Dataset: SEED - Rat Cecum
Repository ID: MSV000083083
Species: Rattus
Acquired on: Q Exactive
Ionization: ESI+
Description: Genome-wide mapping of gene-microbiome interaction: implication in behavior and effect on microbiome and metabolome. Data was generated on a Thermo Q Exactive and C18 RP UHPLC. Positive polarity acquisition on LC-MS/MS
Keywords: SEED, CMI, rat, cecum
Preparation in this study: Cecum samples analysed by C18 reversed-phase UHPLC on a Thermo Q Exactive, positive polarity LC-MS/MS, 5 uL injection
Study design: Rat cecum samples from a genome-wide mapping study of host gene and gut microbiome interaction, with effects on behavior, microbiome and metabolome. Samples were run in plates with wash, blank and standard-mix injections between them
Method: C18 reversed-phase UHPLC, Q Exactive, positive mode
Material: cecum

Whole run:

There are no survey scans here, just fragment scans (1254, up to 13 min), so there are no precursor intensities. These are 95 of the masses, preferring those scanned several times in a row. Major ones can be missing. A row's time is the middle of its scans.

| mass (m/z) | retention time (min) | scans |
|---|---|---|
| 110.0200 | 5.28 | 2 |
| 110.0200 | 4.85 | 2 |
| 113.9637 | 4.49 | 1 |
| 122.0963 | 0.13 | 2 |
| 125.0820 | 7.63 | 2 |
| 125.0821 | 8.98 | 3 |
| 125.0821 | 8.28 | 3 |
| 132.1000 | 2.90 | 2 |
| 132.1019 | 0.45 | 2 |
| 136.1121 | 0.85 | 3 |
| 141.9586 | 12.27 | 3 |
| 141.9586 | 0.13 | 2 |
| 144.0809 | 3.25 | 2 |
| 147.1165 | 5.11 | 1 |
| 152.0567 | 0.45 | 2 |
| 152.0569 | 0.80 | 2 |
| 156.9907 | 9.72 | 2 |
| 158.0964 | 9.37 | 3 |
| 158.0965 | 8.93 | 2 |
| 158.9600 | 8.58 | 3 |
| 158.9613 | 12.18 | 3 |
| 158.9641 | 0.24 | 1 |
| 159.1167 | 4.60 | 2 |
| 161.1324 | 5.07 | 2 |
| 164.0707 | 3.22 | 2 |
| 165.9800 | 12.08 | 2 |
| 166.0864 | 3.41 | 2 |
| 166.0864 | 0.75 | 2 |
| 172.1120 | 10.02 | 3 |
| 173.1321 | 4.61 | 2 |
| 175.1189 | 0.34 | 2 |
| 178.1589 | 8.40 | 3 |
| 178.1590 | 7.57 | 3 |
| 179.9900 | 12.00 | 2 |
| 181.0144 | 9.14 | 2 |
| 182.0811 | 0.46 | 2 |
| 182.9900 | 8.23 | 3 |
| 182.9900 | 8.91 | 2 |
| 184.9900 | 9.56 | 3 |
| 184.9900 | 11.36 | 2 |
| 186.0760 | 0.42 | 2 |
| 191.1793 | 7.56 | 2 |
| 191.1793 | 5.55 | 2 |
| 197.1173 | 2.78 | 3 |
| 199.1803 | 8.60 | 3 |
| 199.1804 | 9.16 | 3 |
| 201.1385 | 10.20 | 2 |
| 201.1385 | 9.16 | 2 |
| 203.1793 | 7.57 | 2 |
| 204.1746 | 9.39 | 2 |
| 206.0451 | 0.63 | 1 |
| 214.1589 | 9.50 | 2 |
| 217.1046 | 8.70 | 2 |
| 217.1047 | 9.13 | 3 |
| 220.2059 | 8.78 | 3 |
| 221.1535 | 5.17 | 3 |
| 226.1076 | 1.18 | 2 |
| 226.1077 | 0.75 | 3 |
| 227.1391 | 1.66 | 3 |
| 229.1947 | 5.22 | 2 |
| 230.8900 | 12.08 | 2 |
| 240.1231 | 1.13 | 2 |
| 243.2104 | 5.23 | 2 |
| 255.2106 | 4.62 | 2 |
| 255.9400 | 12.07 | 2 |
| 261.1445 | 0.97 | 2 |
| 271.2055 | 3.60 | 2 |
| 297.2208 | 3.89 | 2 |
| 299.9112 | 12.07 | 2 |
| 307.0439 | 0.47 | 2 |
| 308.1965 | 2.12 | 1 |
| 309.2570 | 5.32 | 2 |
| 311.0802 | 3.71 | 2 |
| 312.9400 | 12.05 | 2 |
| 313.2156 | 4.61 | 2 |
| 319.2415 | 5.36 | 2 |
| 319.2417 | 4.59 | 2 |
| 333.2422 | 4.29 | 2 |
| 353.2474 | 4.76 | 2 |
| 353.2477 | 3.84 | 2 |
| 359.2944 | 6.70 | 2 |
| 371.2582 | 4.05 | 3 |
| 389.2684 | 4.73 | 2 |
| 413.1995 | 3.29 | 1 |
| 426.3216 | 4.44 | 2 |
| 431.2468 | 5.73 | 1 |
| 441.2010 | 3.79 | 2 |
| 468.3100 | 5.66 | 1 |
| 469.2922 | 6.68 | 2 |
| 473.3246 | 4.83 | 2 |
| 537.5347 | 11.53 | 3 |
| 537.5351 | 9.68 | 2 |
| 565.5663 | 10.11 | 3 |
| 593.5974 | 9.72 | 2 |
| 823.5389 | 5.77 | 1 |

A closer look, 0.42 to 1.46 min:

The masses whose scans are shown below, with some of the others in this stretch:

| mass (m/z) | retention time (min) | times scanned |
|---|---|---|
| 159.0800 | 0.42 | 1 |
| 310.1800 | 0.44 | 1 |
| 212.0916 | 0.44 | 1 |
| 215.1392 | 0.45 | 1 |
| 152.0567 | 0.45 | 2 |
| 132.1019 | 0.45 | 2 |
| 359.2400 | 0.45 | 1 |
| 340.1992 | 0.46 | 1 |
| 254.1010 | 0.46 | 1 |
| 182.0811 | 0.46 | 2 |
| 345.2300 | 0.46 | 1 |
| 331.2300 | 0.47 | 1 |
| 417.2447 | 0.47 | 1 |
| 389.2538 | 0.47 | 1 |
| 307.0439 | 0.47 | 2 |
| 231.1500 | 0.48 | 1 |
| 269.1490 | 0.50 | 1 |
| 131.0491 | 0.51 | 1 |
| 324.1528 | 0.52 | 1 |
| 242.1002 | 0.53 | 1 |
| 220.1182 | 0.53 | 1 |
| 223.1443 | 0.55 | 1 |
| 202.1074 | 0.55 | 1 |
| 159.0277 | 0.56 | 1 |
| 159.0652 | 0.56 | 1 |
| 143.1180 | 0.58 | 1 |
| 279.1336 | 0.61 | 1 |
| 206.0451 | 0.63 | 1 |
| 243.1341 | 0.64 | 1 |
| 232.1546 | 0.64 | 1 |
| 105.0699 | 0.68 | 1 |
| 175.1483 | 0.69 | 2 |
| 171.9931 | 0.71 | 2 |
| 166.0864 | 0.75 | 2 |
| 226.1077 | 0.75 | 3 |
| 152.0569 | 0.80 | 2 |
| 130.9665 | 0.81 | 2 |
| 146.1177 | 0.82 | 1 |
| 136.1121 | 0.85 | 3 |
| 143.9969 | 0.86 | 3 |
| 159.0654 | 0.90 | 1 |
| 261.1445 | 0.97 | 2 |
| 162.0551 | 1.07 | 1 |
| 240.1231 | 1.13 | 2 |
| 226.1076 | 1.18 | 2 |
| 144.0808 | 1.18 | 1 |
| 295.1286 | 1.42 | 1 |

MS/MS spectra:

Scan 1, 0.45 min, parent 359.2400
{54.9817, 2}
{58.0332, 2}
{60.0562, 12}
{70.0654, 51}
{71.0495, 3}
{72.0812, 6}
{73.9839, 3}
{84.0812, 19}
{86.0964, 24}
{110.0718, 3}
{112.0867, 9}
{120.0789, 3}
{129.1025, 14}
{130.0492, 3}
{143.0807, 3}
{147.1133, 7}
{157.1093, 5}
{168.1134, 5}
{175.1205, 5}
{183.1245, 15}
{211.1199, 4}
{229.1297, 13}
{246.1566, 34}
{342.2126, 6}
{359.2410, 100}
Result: Level 3: related to the [M+H]+ ion of isoleucylarginine, CCC(C)C(N)C(=O)NC(CCCN=C(N)N)C(=O)O, with +C3H5NO (+71.0371 Da). That gives C15H30N6O4 ([M+H]+). The scaffold is a hypothesis.

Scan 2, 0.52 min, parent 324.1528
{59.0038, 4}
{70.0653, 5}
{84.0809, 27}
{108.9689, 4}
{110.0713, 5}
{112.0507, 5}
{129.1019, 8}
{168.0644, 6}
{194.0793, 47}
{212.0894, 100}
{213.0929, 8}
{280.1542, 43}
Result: C13H23N3NaO5+; most likely C13H23N3O5 as [M+Na]+. No structure assigned. Confidence 0.92. Likely class: Carboxylic acids and derivatives. This ion alone may not settle the call.

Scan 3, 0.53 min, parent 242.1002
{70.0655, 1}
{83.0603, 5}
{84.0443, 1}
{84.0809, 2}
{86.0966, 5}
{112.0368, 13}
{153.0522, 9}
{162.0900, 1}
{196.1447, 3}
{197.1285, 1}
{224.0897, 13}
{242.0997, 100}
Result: Neutral losses: H2O to 224.0897. [M+Na]+ of C9H17NO5, probably pantothenic acid, CC(C)(CO)C(O)C(=O)NCCC(=O)O. Confidence 0.88. Likely class: Organooxygen compounds.
Possible structures for C9H17NO5 [M+Na]+ (probability):
  pantothenic acid, CC(C)(CO)C(O)C(=O)NCCC(=O)O (88%)
  other (12%)

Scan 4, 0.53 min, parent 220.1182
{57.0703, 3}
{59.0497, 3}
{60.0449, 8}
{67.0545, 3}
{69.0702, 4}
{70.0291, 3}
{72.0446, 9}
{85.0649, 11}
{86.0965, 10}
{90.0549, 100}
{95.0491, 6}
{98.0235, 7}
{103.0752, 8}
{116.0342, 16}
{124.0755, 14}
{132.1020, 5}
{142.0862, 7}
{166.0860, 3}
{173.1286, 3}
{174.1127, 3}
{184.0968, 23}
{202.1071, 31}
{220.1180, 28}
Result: Comes out with scan 3, and together they fit one molecule, C9H17NO5, as [M+Na]+ there and [M+H]+ here. [M+H]+ of pantothenic acid (C9H17NO5); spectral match. CC(C)(CO)C(O)C(=O)NCCC(=O)O. Compound class: Organooxygen compounds.

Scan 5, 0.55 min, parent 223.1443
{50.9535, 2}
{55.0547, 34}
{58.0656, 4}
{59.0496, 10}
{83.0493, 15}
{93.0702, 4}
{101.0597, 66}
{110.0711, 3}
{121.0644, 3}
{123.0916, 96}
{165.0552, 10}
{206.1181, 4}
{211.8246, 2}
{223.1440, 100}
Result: Best ion formula, uncertain: C12H19N2O2+. Confidence 0.84.

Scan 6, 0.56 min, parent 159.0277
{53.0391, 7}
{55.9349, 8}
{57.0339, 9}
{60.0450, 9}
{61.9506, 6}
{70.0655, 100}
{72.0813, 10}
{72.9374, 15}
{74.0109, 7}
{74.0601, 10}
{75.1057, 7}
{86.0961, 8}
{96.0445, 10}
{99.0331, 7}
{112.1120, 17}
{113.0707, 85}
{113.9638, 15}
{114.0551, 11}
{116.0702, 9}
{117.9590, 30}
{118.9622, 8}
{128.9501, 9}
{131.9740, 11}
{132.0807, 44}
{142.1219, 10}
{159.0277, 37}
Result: Ion formula C5H4N4NaO+; adduct and structure open. This ion alone may not settle the call. Much of the strong signal is not assigned to this ion.

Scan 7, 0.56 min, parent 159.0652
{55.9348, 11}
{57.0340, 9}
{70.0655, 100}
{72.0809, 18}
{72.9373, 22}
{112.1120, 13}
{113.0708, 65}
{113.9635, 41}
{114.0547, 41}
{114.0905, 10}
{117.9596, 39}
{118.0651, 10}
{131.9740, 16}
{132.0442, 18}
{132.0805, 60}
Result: By mass alone: 114.0547 C5H8NO2+, 113.0708 C5H9N2O+, 57.0340 C3H5O+. No formula scored well. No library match.

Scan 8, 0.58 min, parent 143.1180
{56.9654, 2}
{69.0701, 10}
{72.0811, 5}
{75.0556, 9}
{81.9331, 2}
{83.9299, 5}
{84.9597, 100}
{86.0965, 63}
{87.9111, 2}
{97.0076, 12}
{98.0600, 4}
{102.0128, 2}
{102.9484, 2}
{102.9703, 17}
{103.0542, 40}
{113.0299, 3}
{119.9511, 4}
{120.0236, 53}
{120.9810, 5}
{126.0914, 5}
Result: C7H15N2O+; most likely C7H14N2O as [M+H]+. No structure assigned. Much of the strong signal is not assigned to this ion.

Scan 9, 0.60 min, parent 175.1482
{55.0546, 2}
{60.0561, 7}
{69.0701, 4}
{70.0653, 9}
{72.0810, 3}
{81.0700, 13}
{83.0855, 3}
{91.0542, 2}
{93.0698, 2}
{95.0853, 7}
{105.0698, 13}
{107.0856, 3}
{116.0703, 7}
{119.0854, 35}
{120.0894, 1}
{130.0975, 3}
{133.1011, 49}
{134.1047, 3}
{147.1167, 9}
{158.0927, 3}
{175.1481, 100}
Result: Neutral losses: C2H4 to 147.1167, C3H6 to 133.1011, C4H8 to 119.0854. By mass alone: 147.1167 C11H15+, 133.1011 C10H13+, 119.0854 C9H11+, 105.0698 C8H9+, 81.0700 C6H9+. No formula scored well. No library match.

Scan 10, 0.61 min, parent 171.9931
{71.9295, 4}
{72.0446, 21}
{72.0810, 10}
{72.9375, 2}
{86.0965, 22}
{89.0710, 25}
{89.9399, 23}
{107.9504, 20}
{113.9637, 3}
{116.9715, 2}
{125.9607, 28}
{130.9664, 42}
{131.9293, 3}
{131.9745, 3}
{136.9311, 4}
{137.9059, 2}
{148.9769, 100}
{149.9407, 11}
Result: Reads as inorganic or metal-containing ion. Confidence 0.80.

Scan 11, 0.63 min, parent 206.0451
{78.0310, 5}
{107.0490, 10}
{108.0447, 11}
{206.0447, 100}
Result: Best ion formula, uncertain: C10H8NO4+. Confidence 0.85.

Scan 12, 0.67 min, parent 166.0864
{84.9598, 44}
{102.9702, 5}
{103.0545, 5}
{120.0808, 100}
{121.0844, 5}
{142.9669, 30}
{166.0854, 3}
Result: Neutral losses: CH2O2 to 120.0808. [M+H]+ of C9H11NO2, probably Phenylalanine, NC(Cc1ccccc1)C(=O)O. Confidence 0.86. Likely class: Carboxylic acids and derivatives.
Possible structures for C9H11NO2 [M+H]+ (probability):
  Phenylalanine, NC(Cc1ccccc1)C(=O)O (86%)
  other (14%)

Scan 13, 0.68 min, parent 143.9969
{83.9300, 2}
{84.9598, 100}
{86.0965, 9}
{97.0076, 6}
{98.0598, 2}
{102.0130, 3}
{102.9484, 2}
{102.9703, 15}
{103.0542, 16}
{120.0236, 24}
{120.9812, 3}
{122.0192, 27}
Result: Reads as inorganic or metal-containing ion. This scan alone may not settle the call. Confidence 0.78.

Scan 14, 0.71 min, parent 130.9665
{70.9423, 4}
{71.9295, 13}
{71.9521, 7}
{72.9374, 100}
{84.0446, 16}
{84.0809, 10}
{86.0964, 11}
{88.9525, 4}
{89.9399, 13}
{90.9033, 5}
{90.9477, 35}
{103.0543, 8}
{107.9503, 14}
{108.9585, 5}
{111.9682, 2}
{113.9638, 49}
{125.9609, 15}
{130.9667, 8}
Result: Reads as inorganic or metal-containing ion. Confidence 0.80.

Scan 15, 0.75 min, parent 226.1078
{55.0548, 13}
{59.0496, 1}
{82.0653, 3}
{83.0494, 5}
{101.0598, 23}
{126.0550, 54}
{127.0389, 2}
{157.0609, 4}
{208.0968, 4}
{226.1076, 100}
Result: Best ion formula, uncertain: C11H16NO4+. Confidence 0.63.
Possible structures for C11H15NO4 [M+H]+ (probability):
  5-(3-hydroxy-2-methyl-4-oxo-1-pyridinyl)pentanoic acid, Cc1c(O)c(=O)ccn1CCCCC(=O)O (35%)
  other (65%)

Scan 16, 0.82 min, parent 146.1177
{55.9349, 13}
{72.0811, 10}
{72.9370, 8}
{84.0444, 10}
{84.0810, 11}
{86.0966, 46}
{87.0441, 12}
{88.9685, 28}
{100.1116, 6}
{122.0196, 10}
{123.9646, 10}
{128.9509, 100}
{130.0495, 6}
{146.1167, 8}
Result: Neutral losses: C3H9N to 87.0441, C2H4O2 to 86.0966. Ion formula C7H16NO2+; adduct and structure open. Much of the strong signal is not assigned to this ion.

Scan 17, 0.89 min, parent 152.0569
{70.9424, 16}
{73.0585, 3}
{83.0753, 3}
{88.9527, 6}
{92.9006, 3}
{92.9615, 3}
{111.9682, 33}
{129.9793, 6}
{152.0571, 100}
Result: Reads as inorganic or metal-containing ion. Confidence 0.80.

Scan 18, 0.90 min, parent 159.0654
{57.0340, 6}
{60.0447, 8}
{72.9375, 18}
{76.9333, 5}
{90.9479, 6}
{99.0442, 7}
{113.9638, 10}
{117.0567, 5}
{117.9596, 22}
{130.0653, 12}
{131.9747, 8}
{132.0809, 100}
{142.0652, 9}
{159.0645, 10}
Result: By mass alone: 99.0442 C5H7O2+, 57.0340 C3H5O+. No formula scored well. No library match.

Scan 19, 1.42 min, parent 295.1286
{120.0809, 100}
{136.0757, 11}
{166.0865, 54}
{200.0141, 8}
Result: C14H19N2O5+; most likely C14H18N2O5 as [M+H]+. No structure assigned. Confidence 0.98. Likely class: Carboxylic acids and derivatives.

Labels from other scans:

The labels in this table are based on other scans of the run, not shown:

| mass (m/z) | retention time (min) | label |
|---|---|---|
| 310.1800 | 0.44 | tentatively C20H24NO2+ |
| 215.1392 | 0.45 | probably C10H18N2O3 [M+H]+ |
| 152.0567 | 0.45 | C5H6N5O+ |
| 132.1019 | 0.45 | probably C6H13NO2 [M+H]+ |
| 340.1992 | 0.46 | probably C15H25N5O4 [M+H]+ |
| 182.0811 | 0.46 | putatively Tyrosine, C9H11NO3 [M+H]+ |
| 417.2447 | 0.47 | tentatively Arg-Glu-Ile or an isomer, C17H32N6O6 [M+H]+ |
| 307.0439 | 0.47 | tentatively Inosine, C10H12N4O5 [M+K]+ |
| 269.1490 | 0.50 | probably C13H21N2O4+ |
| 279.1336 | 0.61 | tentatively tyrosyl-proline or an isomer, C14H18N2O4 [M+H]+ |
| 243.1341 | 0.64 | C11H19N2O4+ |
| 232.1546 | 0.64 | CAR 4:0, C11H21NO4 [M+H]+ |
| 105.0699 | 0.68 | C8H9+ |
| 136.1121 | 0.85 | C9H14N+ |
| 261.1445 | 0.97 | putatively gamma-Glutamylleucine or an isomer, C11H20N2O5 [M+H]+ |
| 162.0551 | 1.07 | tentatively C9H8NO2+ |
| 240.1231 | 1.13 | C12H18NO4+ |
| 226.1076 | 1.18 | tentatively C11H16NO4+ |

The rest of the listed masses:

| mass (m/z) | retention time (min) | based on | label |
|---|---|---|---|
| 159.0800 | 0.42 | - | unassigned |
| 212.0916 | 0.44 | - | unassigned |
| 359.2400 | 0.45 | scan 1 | probably C15H30N6O4 [M+H]+ |
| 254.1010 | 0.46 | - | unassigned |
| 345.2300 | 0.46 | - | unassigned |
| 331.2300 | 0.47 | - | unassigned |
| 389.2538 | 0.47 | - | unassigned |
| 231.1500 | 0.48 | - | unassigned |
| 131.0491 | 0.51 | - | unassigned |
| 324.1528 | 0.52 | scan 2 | probably C13H23N3O5 [M+Na]+ |
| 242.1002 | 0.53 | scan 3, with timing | probably [M+Na]+ of the molecule that gives 220.1182 (putatively pantothenic acid) |
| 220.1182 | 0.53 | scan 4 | putatively pantothenic acid, C9H17NO5 [M+H]+ |
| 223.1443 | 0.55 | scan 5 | tentatively C12H19N2O2+ |
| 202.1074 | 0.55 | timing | probably [M+H-H2O]+ of the molecule that gives 220.1182 (putatively pantothenic acid) |
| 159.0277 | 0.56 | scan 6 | probably C5H4N4NaO+ (the spectrum may be mixed) |
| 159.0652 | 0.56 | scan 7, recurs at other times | unassigned (perhaps background, or a peak's tail) |
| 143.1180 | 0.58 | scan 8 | probably C7H14N2O [M+H]+ (the spectrum may be mixed) |
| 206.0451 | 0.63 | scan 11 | tentatively C10H8NO4+ |
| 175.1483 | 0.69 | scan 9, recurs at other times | unassigned (perhaps background, or a peak's tail) |
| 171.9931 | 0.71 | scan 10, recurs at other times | probably an inorganic or metal-containing ion (perhaps background, or a peak's tail) |
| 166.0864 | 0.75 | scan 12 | likely Phenylalanine, C9H11NO2 [M+H]+ |
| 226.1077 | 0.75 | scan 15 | tentatively C11H16NO4+ |
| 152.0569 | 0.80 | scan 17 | probably an inorganic or metal-containing ion |
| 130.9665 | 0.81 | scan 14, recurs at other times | probably an inorganic or metal-containing ion (perhaps background, or a peak's tail) |
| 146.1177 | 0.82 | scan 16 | probably C7H16NO2+ (the spectrum may be mixed) |
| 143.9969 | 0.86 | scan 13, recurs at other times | probably an inorganic or metal-containing ion (perhaps background, or a peak's tail) |
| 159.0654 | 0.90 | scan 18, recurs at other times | unassigned (perhaps background, or a peak's tail) |
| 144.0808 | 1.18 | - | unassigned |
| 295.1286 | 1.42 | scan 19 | probably C14H18N2O5 [M+H]+ |

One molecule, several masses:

- At 0.53 min, 3 masses probably come from one molecule, putatively pantothenic acid (C9H17NO5): 220.1182 [M+H]+, 242.1002 [M+Na]+ and 202.1074 [M+H-H2O]+.